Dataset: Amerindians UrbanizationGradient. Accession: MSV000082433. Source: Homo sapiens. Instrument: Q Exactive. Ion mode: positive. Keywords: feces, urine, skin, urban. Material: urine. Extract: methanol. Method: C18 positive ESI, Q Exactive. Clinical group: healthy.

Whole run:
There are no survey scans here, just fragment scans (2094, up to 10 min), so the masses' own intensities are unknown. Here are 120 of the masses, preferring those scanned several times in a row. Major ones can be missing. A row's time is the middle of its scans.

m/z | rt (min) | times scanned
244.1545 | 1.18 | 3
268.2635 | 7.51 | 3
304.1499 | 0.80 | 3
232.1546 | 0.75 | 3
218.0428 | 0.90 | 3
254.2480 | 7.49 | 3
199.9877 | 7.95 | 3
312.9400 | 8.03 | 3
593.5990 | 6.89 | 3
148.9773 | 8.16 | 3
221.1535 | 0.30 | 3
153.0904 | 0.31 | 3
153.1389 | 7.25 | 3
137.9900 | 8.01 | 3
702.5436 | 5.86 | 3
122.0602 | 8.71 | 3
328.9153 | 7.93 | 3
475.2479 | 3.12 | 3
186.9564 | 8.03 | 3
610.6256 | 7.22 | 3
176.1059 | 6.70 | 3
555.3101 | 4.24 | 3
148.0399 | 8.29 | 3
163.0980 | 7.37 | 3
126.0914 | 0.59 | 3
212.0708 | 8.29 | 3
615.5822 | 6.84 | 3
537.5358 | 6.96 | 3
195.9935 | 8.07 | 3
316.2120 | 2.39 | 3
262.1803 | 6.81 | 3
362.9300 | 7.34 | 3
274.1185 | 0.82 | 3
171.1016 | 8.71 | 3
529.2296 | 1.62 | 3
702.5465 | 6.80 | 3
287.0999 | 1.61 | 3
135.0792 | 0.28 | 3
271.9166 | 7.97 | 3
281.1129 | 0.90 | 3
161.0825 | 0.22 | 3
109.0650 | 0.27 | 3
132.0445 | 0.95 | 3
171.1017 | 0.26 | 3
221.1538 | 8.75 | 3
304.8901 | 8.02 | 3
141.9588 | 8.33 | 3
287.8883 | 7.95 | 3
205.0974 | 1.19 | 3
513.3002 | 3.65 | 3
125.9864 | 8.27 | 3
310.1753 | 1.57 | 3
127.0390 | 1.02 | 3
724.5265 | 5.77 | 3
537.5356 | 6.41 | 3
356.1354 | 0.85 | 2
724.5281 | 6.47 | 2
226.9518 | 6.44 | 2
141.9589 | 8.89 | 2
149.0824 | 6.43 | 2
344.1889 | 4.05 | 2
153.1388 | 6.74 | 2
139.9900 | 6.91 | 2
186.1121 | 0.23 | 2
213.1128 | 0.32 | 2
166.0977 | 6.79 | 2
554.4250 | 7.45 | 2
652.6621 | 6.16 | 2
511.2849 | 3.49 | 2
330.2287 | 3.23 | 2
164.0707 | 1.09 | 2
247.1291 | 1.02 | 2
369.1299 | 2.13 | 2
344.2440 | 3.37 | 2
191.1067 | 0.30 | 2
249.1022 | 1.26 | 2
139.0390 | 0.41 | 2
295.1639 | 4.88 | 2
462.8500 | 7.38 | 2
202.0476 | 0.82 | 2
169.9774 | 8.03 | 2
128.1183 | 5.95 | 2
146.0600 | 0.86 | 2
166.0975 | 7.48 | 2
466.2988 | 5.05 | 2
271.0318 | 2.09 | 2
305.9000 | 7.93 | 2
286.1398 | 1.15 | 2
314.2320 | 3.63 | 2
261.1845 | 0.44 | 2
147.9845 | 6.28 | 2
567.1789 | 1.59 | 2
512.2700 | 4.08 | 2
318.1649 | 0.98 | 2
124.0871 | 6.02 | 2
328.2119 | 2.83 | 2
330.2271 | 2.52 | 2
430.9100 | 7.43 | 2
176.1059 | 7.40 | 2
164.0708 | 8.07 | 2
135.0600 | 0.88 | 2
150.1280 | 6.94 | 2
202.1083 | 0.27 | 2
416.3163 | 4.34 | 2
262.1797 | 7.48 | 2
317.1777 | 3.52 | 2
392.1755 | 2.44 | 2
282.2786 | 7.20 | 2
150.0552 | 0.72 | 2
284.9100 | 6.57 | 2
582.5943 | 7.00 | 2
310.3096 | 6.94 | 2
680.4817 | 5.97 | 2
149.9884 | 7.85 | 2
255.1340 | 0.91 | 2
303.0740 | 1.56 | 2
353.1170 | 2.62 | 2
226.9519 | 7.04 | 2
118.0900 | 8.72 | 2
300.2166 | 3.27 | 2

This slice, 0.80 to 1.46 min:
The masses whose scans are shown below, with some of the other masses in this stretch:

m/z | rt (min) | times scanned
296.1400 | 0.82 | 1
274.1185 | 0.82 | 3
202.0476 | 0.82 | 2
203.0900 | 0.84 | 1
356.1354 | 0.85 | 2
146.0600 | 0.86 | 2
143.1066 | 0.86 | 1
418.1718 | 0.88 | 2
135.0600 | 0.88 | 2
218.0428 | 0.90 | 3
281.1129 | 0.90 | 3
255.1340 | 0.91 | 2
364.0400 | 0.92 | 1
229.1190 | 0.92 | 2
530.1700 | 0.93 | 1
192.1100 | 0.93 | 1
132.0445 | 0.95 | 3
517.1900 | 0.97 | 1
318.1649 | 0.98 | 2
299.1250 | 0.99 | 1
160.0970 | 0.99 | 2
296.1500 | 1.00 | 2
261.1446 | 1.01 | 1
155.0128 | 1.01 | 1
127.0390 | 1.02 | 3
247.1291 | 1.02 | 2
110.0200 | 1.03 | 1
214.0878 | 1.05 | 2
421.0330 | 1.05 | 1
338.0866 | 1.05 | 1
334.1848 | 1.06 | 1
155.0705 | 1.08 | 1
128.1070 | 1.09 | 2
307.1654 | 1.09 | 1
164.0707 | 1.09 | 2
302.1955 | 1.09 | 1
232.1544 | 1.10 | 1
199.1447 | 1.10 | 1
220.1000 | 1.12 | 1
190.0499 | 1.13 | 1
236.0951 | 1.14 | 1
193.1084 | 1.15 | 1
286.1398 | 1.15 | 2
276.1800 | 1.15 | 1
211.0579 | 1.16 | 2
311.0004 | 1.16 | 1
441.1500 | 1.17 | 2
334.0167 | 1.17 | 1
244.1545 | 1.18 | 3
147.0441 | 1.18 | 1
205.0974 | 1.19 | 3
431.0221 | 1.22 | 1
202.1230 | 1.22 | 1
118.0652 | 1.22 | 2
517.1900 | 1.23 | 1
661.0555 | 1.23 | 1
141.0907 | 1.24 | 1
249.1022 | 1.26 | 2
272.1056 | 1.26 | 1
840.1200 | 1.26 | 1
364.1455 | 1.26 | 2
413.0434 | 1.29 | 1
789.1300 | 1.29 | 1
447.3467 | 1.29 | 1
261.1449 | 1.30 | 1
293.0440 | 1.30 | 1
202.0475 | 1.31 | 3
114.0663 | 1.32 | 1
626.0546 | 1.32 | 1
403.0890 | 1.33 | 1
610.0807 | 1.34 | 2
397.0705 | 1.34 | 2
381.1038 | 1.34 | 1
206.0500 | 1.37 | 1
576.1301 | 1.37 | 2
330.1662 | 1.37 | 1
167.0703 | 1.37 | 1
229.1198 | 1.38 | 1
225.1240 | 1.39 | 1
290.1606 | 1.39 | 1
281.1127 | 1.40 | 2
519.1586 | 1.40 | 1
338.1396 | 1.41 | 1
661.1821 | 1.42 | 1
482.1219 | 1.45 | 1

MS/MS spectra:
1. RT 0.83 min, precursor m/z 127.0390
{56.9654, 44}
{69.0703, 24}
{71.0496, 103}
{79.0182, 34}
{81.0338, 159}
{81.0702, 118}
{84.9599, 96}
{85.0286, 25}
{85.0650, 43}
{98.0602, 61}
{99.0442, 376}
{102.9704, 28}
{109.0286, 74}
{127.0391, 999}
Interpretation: Ion formula C6H7O3+; adduct and structure open. (p = 1.00).
Assigned peaks:
- 71.0496 C4H7O+
- 79.0182 C5H3O+
- 81.0338 C5H5O+
- 85.0286 C4H5O2+
- 99.0442 C5H7O2+
- 109.0286 C6H5O2+
- 127.0391 C6H7O3+ precursor

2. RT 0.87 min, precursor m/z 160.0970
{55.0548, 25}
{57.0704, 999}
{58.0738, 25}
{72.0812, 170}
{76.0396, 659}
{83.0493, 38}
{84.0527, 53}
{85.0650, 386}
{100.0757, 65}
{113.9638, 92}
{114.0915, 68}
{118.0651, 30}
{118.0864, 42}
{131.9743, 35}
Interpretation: Likely formula C7H13NO3 ([M+H]+, ion C7H14NO3+). (p = 0.99).
Candidates for C7H13NO3 [M+H]+, with the chance of each:
- 0.18 Gly-C5:0, CCCCC(=O)NCC(=O)O
- 0.08 Isovalerylglycine, CC(C)CC(=O)NCC(=O)O
- 0.74 none of these
Assigned peaks:
- 57.0704 C4H9+
- 72.0812 C4H10N+
- 76.0396 C2H6NO2+
- 85.0650 C5H9O+
- 100.0757 C5H10NO+
- 114.0915 C6H12NO+
- 118.0864 C5H12NO2+

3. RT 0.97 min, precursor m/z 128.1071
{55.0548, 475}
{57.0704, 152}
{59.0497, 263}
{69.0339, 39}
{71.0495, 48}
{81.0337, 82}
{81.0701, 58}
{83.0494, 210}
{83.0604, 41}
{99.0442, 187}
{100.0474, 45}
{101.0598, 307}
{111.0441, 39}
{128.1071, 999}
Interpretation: Ion formula C7H14NO+; adduct and structure open. (p = 0.99).
Assigned peaks:
- 55.0548 C4H7+
- 57.0704 C4H9+
- 59.0497 C3H7O+
- 69.0339 C4H5O+
- 71.0495 C4H7O+
- 81.0701 C6H9+
- 83.0494 C5H7O+
- 128.1071 C7H14NO+ precursor

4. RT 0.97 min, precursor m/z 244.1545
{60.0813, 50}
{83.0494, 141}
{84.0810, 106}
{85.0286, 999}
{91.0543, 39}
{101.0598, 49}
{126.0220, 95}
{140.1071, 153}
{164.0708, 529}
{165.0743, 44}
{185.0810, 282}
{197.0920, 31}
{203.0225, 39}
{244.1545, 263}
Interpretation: CAR 5:1, C12H21NO4, [M+H]+; acylcarnitine by its class-specific fragments.
Assigned peaks:
- 60.0813 C3H10N+
- 83.0494 C5H7O+
- 84.0810 C5H10N+
- 85.0286 C4H5O2+
- 101.0598 C5H9O2+
- 140.1071 C8H14NO+
- 164.0708 C9H10NO2+
- 185.0810 C9H13O4+
- 244.1545 C12H22NO4+ precursor

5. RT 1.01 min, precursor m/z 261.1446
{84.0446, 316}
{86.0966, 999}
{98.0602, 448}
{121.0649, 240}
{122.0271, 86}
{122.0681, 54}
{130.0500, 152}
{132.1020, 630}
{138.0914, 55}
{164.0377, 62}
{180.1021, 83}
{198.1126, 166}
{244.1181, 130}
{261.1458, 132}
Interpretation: [M+H]+ of C11H20N2O5. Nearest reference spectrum gamma-Glutamylleucine, CC(C)CC(N=C(O)CCC(N)C(=O)O)C(=O)O; the fit is partial, so an isomer is as likely.
Assigned peaks:
- 84.0446 C4H6NO+
- 86.0966 C5H12N+
- 130.0500 C5H8NO3+
- 132.1020 C6H14NO2+
- 198.1126 C10H16NO3+
- 244.1181 C11H18NO5+
- 261.1458 C11H21N2O5+ precursor

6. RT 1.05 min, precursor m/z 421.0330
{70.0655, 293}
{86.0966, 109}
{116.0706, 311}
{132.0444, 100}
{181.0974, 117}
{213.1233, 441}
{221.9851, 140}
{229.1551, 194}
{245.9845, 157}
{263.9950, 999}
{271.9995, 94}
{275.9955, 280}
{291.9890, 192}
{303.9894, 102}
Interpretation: Fragments with one fitting formula: 116.0706 C5H10NO2+, 86.0966 C5H12N+, 70.0655 C4H8N+. Possible markers: 70.0655 (proline immonium).

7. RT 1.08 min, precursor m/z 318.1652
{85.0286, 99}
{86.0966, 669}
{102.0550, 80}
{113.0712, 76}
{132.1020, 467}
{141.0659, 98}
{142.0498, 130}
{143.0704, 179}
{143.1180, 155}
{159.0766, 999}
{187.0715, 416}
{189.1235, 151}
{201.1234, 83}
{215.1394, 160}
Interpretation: Likely formula C13H23N3O6 ([M+H]+, ion C13H24N3O6+). (p = 0.94).
Assigned peaks:
- 85.0286 C4H5O2+
- 86.0966 C5H12N+
- 102.0550 C4H8NO2+
- 113.0712 C5H9N2O+
- 132.1020 C6H14NO2+
- 141.0659 C6H9N2O2+
- 142.0498 C6H8NO3+
- 143.0704 C7H11O3+
- 143.1180 C7H15N2O+
- 159.0766 C6H11N2O3+
- 187.0715 C7H11N2O4+
- 189.1235 C8H17N2O3+
- 201.1234 C9H17N2O3+
- 215.1394 C10H19N2O3+

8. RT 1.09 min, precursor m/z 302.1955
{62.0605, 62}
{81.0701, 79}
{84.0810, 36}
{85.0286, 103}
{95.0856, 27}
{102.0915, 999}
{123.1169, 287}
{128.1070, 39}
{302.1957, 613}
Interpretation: Tentatively CC1(C)CC(OC(=O)CCC(=O)O)CC(C)(C)N1CCO (C15H27NO5, [M+H]+). (p = 0.64).
Candidates for C15H27NO5 [M+H]+, with the chance of each:
- 0.64 CC1(C)CC(OC(=O)CCC(=O)O)CC(C)(C)N1CCO
- 0.05 CC1(C)CC(O)CC(C)(C)N1CCOC(=O)CCC(=O)O
- 0.04 CCON1C(C)(C)CC(OC(=O)CCC(=O)O)CC1(C)C
- 0.03 CC(O)N1C(C)(C)CC(OC(=O)CCC(=O)O)CC1(C)C
- 0.24 none of these
Assigned peaks:
- 62.0605 C2H8NO+
- 81.0701 C6H9+
- 85.0286 C4H5O2+
- 102.0915 C5H12NO+
- 123.1169 C9H15+
- 302.1957 C15H28NO5+ precursor

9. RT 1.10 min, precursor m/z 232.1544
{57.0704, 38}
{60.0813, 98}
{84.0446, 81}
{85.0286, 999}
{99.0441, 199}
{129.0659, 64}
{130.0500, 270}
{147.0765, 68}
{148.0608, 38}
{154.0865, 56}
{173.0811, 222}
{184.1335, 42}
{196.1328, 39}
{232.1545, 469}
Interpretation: Level 3: CAR 4:0 | C11H21NO4 | [M+H]+. The spectrum gives chain length, not branching or attachment site.
Assigned peaks:
- 60.0813 C3H10N+
- 84.0446 C4H6NO+
- 85.0286 C4H5O2+
- 99.0441 C5H7O2+
- 130.0500 C5H8NO3+
- 154.0865 C8H12NO2+
- 173.0811 C8H13O4+
- 184.1335 C10H18NO2+
- 232.1545 C11H22NO4+ precursor

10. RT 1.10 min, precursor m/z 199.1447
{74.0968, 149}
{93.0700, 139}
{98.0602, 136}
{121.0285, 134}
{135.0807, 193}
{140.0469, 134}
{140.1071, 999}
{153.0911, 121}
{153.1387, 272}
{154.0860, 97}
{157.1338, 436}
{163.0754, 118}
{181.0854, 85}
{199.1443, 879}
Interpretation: Likely formula C10H18N2O2 ([M+H]+, ion C10H19N2O2+). (p = 0.83).
Assigned peaks:
- 74.0968 C4H12N+
- 93.0700 C7H9+
- 98.0602 C5H8NO+
- 135.0807 C9H11O+
- 140.1071 C8H14NO+
- 153.0911 C9H13O2+
- 153.1387 C9H17N2+
- 154.0860 C8H12NO2+
- 157.1338 C8H17N2O+
- 199.1443 C10H19N2O2+ precursor

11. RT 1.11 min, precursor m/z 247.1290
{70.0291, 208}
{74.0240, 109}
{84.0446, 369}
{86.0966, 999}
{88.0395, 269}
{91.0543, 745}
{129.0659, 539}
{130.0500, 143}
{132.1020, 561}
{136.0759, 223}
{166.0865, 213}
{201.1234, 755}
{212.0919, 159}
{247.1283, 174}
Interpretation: Likely formula C10H18N2O5 ([M+H]+, ion C10H19N2O5+). (p = 0.99).
Candidates for C10H18N2O5 [M+H]+, with the chance of each:
- 0.07 Asp-Ile, CCC(C)C(NC(=O)C(N)CC(=O)O)C(=O)O
- 0.03 beta-Asp-Ile, CCC(C)C(NC(=O)CC(N)C(=O)O)C(=O)O
- 0.03 beta-Aspartylleucine, CC(C)CC(NC(=O)CC(N)C(=O)O)C(=O)O
- 0.87 none of these
Assigned peaks:
- 70.0291 C3H4NO+
- 74.0240 C2H4NO2+
- 84.0446 C4H6NO+
- 86.0966 C5H12N+
- 88.0395 C3H6NO2+
- 91.0543 C7H7+
- 129.0659 C5H9N2O2+
- 130.0500 C5H8NO3+
- 132.1020 C6H14NO2+
- 136.0759 C8H10NO+
- 166.0865 C9H12NO2+
- 201.1234 C9H17N2O3+
- 212.0919 C10H14NO4+
- 247.1283 C10H19N2O5+ precursor

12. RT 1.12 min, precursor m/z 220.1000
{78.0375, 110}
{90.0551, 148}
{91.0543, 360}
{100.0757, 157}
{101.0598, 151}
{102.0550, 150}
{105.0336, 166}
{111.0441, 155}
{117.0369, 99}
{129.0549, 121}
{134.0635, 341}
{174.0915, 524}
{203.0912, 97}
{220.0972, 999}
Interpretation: Fragments with one fitting formula: 129.0549 C6H9O3+, 102.0550 C4H8NO2+, 101.0598 C5H9O2+, 100.0757 C5H10NO+, 90.0551 C3H8NO2+.

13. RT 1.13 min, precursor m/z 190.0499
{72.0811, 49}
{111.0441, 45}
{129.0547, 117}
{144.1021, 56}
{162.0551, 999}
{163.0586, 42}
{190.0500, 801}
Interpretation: Likely formula C10H7NO3 ([M+H]+, ion C10H8NO3+). (p = 0.84).
Candidates for C10H7NO3 [M+H]+, with the chance of each:
- 0.34 Kynurenic acid, O=C(O)c1cc(=O)c2ccccc2[nH]1
- 0.04 8-hydroxy-2-quinolinecarboxylic acid, O=C(O)c1ccc2cccc(O)c2n1
- 0.62 none of these
Assigned peaks:
- 162.0551 C9H8NO2+
- 190.0500 C10H8NO3+ precursor

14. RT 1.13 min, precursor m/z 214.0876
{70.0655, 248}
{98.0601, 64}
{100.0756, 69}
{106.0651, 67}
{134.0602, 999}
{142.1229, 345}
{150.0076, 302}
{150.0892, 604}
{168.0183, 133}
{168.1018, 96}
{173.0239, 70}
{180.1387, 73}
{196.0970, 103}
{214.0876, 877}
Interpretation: Best ion formula, uncertain: C8H17NNaO2S+. Another ion of the same compound would help confirm this.

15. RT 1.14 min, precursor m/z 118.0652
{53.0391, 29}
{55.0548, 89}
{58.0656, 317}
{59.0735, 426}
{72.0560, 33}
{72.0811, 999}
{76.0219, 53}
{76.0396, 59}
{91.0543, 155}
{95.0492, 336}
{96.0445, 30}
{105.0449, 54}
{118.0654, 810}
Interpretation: Ion formula C8H8N+; adduct and structure open.

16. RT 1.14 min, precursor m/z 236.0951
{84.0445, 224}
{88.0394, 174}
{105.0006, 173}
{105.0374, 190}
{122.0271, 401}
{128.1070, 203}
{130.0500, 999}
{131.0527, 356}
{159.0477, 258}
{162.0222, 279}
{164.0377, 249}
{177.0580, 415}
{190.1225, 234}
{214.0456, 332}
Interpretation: Likely formula C9H17NO4S ([M+H]+, ion C9H18NO4S+). (p = 0.95).
Candidates for C9H17NO4S [M+H]+, with the chance of each:
- 0.12 2-acetamido-3-(4-hydroxybutan-2-ylsulfanyl)propanoic acid, CC(=O)NC(CSC(C)CCO)C(=O)O
- 0.05 CC(=O)NC(CSCC(C)CO)C(=O)O
- 0.83 none of these
Assigned peaks:
- 84.0445 C4H6NO+
- 88.0394 C3H6NO2+
- 105.0006 C3H5O2S+
- 105.0374 C4H9OS+
- 122.0271 C3H8NO2S+
- 128.1070 C7H14NO+
- 130.0500 C5H8NO3+
- 159.0477 C7H11O2S+
- 162.0222 C5H8NO3S+
- 164.0377 C5H10NO3S+
- 177.0580 C7H13O3S+

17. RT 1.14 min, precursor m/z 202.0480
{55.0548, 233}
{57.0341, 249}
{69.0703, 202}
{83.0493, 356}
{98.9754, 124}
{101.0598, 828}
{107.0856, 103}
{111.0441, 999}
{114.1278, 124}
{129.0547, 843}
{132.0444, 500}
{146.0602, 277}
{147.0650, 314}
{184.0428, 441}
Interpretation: Best ion formula, uncertain: C9H9NNaO3+. Another ion of the same compound would help confirm this.

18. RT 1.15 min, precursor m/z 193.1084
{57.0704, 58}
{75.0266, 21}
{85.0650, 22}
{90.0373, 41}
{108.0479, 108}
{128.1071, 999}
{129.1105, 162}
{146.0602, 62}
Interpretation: Best ion formula, uncertain: C8H18NO2S+. What was isolated is the M+1 isotope of that ion. (p = 0.58)

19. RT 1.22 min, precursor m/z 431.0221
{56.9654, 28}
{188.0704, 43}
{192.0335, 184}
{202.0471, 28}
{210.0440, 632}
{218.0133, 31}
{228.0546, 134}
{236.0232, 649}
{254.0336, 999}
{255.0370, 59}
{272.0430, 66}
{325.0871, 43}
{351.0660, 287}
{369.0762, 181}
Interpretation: Tentative formulas, best first: C15H15N2O9S2+, score 0.72. If right, neutral C15H14N2O9S2, [M+H]+. Under C15H15N2O9S2+: fragment formulas: 351.0660 C15H15N2O6S+, 236.0232 C7H10NO6S+, 192.0335 C6H10NO4S+, 188.0704 C11H10NO2+. Precursor loses SO3 to 351.0660.

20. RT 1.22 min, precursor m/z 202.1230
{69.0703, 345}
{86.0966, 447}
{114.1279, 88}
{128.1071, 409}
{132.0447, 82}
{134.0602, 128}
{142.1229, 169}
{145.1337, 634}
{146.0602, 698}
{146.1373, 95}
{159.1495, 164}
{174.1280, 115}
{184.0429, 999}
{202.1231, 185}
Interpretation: Likely formula C13H15NO ([M+H]+, ion C13H16NO+).

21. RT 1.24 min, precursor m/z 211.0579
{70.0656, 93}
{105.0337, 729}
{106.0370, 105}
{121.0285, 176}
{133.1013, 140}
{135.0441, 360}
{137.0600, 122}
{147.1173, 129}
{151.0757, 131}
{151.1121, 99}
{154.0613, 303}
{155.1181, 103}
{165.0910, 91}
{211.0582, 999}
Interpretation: Fragments with one fitting formula: 154.0613 C6H8N3O2+.

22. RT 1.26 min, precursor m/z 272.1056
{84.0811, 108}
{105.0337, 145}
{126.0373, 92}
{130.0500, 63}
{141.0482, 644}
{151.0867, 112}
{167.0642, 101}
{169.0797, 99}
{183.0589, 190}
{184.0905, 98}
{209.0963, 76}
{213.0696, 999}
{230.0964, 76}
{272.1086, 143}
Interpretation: Tentative formulas, best first: C11H18N3O3S+, score 0.32. Fragments with one fitting formula: 151.0867 C8H11N2O+, 130.0500 C5H8NO3+, 84.0811 C5H10N+.

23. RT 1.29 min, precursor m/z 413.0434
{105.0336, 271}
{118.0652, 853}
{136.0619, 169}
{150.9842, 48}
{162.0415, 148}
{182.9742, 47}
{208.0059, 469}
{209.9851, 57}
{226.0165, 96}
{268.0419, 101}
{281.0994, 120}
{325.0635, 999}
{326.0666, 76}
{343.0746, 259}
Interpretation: Probably not a sample metabolite as such: iron adduct ion, FeC18H17N2O6+. (p = 0.65)

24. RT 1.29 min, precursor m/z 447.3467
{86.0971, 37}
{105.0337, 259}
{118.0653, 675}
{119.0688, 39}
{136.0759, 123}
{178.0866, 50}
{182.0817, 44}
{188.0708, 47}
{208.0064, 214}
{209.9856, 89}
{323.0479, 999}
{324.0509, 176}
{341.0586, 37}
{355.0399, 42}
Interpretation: Fragments with one fitting formula: 136.0759 C8H10NO+, 118.0653 C8H8N+.

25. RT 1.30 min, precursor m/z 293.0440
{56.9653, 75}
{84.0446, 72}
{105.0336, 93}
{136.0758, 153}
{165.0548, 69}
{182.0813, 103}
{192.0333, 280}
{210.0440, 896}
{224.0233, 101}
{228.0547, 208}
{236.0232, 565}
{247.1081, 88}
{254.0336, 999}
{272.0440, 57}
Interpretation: Probably not a sample metabolite as such: calcium adduct ion, CaC11H13N2O5+. (p = 0.75)

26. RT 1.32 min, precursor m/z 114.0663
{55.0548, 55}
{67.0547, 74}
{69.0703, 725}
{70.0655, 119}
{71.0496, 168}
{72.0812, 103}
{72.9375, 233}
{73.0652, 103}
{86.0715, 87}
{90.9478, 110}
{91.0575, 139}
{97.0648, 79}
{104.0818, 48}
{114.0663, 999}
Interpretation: Best ion formula, uncertain: C4H8N3O+. This scan alone may not settle the call.

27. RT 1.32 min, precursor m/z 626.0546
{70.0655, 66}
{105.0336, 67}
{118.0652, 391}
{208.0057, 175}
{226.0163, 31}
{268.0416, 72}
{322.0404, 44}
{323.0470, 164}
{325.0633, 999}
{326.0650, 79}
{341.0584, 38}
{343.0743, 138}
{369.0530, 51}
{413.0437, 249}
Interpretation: Fragments with one fitting formula: 118.0652 C8H8N+, 70.0655 C4H8N+.

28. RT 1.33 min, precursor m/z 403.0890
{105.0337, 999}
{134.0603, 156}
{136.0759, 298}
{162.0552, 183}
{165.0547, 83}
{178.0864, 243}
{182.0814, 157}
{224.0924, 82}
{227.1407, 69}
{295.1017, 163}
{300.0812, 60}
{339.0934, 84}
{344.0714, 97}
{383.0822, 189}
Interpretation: Precursor loses HF to 383.0822. Fragments with one fitting formula: 136.0759 C8H10NO+. Possible markers: 136.0759 (tyrosine immonium).

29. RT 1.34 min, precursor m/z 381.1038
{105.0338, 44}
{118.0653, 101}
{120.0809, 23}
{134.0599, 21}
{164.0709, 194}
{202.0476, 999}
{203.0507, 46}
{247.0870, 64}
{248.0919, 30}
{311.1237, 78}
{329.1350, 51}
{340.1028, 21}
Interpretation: Best ion formula, uncertain: C18H18N2NaO6+. (p = 0.87).
Assigned peaks:
- 105.0338 C7H5O+
- 118.0653 C8H8N+
- 164.0709 C9H10NO2+
- 202.0476 C9H9NNaO3+
- 247.0870 C16H11N2O+

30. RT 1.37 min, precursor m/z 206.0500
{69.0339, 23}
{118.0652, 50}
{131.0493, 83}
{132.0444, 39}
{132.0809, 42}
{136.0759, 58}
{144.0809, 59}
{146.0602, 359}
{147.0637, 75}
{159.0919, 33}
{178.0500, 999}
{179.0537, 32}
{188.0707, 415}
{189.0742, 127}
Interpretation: Probably not a sample metabolite as such: calcium adduct ion, CaC6H15N2OCl+. (p = 0.60)

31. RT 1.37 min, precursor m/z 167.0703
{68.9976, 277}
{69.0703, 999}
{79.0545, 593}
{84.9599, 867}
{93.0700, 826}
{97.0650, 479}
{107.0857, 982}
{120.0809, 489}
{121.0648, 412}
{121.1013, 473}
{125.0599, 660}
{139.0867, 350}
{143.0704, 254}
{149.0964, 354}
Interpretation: Precursor loses C2H2O to 125.0599, CH2O2 to 121.0648, C2H2O3 to 93.0700. Fragments with one fitting formula: 125.0599 C7H9O2+, 121.0648 C8H9O+, 107.0857 C8H11+, 97.0650 C6H9O+, 93.0700 C7H9+, 79.0545 C6H7+, 69.0703 C5H9+.

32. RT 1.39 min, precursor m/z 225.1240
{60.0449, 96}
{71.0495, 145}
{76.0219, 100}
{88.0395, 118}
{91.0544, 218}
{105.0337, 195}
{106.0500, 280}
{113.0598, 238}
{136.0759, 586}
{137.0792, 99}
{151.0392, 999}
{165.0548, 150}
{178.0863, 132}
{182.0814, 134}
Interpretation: Likely formula C11H16N2O3 ([M+H]+, ion C11H17N2O3+). This scan alone may not settle the call. (p = 0.72).
Assigned peaks:
- 60.0449 C2H6NO+
- 71.0495 C4H7O+
- 88.0395 C3H6NO2+
- 91.0544 C7H7+
- 105.0337 C7H5O+
- 106.0500 C3H8NO3+
- 113.0598 C6H9O2+
- 136.0759 C8H10NO+
- 151.0392 C8H7O3+
- 165.0548 C9H9O3+
- 178.0863 C10H12NO2+
- 182.0814 C9H12NO3+

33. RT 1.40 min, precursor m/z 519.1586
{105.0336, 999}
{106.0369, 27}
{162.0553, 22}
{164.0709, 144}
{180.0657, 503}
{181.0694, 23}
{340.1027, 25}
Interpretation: Tentative formulas, best first: C28H27N2O6S+, score 0.12.

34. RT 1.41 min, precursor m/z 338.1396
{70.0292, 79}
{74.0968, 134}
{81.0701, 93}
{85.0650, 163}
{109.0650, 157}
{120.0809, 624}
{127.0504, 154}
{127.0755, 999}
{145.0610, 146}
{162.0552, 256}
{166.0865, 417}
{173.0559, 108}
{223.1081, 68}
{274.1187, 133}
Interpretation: Fragments with one fitting formula: 173.0559 C6H9N2O4+, 145.0610 C5H9N2O3+, 127.0755 C7H11O2+, 127.0504 C5H7N2O2+, 120.0809 C8H10N+, 109.0650 C7H9O+, 85.0650 C5H9O+, 81.0701 C6H9+, 74.0968 C4H12N+, 70.0292 C3H4NO+. Possible markers: 120.0809 (phenylalanine immonium).

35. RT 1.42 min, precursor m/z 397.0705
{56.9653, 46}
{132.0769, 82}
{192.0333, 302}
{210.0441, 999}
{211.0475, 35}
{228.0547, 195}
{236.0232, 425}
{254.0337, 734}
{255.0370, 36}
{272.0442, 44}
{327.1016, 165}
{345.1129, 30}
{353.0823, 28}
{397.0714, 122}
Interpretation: Tentative formulas, best first: C16H17N2O8S+, score 0.66. If right, neutral C16H16N2O8S, [M+H]+. Under C16H17N2O8S+: assigned product ions: 254.0337 C7H12NO7S+, 236.0232 C7H10NO6S+, 210.0441 C6H12NO5S+, 192.0333 C6H10NO4S+.

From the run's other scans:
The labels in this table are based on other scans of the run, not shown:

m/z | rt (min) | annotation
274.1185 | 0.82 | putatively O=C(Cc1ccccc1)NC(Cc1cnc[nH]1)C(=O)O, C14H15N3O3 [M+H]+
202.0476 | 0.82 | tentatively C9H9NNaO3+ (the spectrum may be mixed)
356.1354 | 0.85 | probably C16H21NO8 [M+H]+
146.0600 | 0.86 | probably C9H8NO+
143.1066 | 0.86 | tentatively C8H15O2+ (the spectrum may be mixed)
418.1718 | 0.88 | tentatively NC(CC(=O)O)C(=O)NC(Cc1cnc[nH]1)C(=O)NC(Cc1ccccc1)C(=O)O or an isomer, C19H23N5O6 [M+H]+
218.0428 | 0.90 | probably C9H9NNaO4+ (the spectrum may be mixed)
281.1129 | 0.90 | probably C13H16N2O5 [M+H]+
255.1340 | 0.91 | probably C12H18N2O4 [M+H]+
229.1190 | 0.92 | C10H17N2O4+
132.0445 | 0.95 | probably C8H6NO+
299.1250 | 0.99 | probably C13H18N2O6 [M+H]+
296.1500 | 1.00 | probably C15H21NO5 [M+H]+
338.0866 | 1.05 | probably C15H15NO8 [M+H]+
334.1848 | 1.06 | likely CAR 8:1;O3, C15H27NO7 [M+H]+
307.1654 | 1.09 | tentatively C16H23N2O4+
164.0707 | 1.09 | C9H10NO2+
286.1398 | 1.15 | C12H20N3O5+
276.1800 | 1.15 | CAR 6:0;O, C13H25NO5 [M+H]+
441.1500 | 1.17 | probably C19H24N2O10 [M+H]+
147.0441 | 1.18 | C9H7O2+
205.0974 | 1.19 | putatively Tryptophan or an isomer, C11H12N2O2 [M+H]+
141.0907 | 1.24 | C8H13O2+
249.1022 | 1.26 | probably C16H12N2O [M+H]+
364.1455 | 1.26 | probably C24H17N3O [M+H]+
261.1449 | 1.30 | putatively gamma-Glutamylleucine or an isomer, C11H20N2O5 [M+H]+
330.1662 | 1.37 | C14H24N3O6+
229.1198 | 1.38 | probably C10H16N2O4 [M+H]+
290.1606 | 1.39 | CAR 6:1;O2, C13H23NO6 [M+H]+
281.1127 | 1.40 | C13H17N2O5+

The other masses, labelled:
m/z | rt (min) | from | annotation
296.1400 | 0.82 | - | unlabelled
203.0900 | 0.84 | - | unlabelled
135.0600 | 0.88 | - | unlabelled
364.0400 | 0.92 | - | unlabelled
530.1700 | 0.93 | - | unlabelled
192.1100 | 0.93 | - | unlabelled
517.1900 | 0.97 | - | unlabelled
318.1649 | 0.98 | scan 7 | probably C13H23N3O6 [M+H]+
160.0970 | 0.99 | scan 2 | probably C7H13NO3 [M+H]+
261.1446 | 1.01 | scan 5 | tentatively gamma-Glutamylleucine or an isomer, C11H20N2O5 [M+H]+
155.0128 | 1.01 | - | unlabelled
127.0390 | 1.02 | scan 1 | C6H7O3+
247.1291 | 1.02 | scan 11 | probably C10H18N2O5 [M+H]+
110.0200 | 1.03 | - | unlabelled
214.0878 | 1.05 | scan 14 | tentatively C8H17NNaO2S+
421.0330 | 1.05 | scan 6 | unlabelled
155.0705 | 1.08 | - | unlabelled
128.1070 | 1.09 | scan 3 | C7H14NO+
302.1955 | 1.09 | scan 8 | tentatively CC1(C)CC(OC(=O)CCC(=O)O)CC(C)(C)N1CCO, C15H27NO5 [M+H]+, usually a lab contaminant
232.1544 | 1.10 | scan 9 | CAR 4:0, C11H21NO4 [M+H]+
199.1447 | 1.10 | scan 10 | probably C10H18N2O2 [M+H]+
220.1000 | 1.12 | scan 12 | unlabelled
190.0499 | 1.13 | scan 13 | probably C10H7NO3 [M+H]+
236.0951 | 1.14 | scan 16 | probably C9H17NO4S [M+H]+
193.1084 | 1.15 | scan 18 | perhaps an isotope peak of C8H18NO2S+
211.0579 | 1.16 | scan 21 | unlabelled
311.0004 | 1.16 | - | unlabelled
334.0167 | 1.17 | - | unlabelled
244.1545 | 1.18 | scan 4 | CAR 5:1, C12H21NO4 [M+H]+
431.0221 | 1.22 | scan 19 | unlabelled
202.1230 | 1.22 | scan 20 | probably C13H15NO [M+H]+
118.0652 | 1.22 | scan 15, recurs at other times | probably C8H8N+ (perhaps background, or a peak's tail)
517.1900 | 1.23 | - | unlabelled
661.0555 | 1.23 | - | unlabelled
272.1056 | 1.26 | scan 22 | unlabelled
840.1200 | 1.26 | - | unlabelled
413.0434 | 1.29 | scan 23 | probably an iron adduct ion
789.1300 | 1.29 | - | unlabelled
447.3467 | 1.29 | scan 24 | unlabelled
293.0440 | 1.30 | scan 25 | probably a calcium adduct ion
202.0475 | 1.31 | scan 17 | tentatively C9H9NNaO3+
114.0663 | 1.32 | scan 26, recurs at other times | tentatively C4H8N3O+ (perhaps background, or a peak's tail)
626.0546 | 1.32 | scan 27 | unlabelled
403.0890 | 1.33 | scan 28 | unlabelled
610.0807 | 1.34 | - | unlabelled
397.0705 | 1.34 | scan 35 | unlabelled
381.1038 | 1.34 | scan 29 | tentatively C18H18N2NaO6+
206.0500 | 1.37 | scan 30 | probably a calcium adduct ion
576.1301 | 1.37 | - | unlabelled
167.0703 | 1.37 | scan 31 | unlabelled
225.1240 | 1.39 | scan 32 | probably C11H16N2O3 [M+H]+
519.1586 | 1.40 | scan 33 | unlabelled
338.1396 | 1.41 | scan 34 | unlabelled
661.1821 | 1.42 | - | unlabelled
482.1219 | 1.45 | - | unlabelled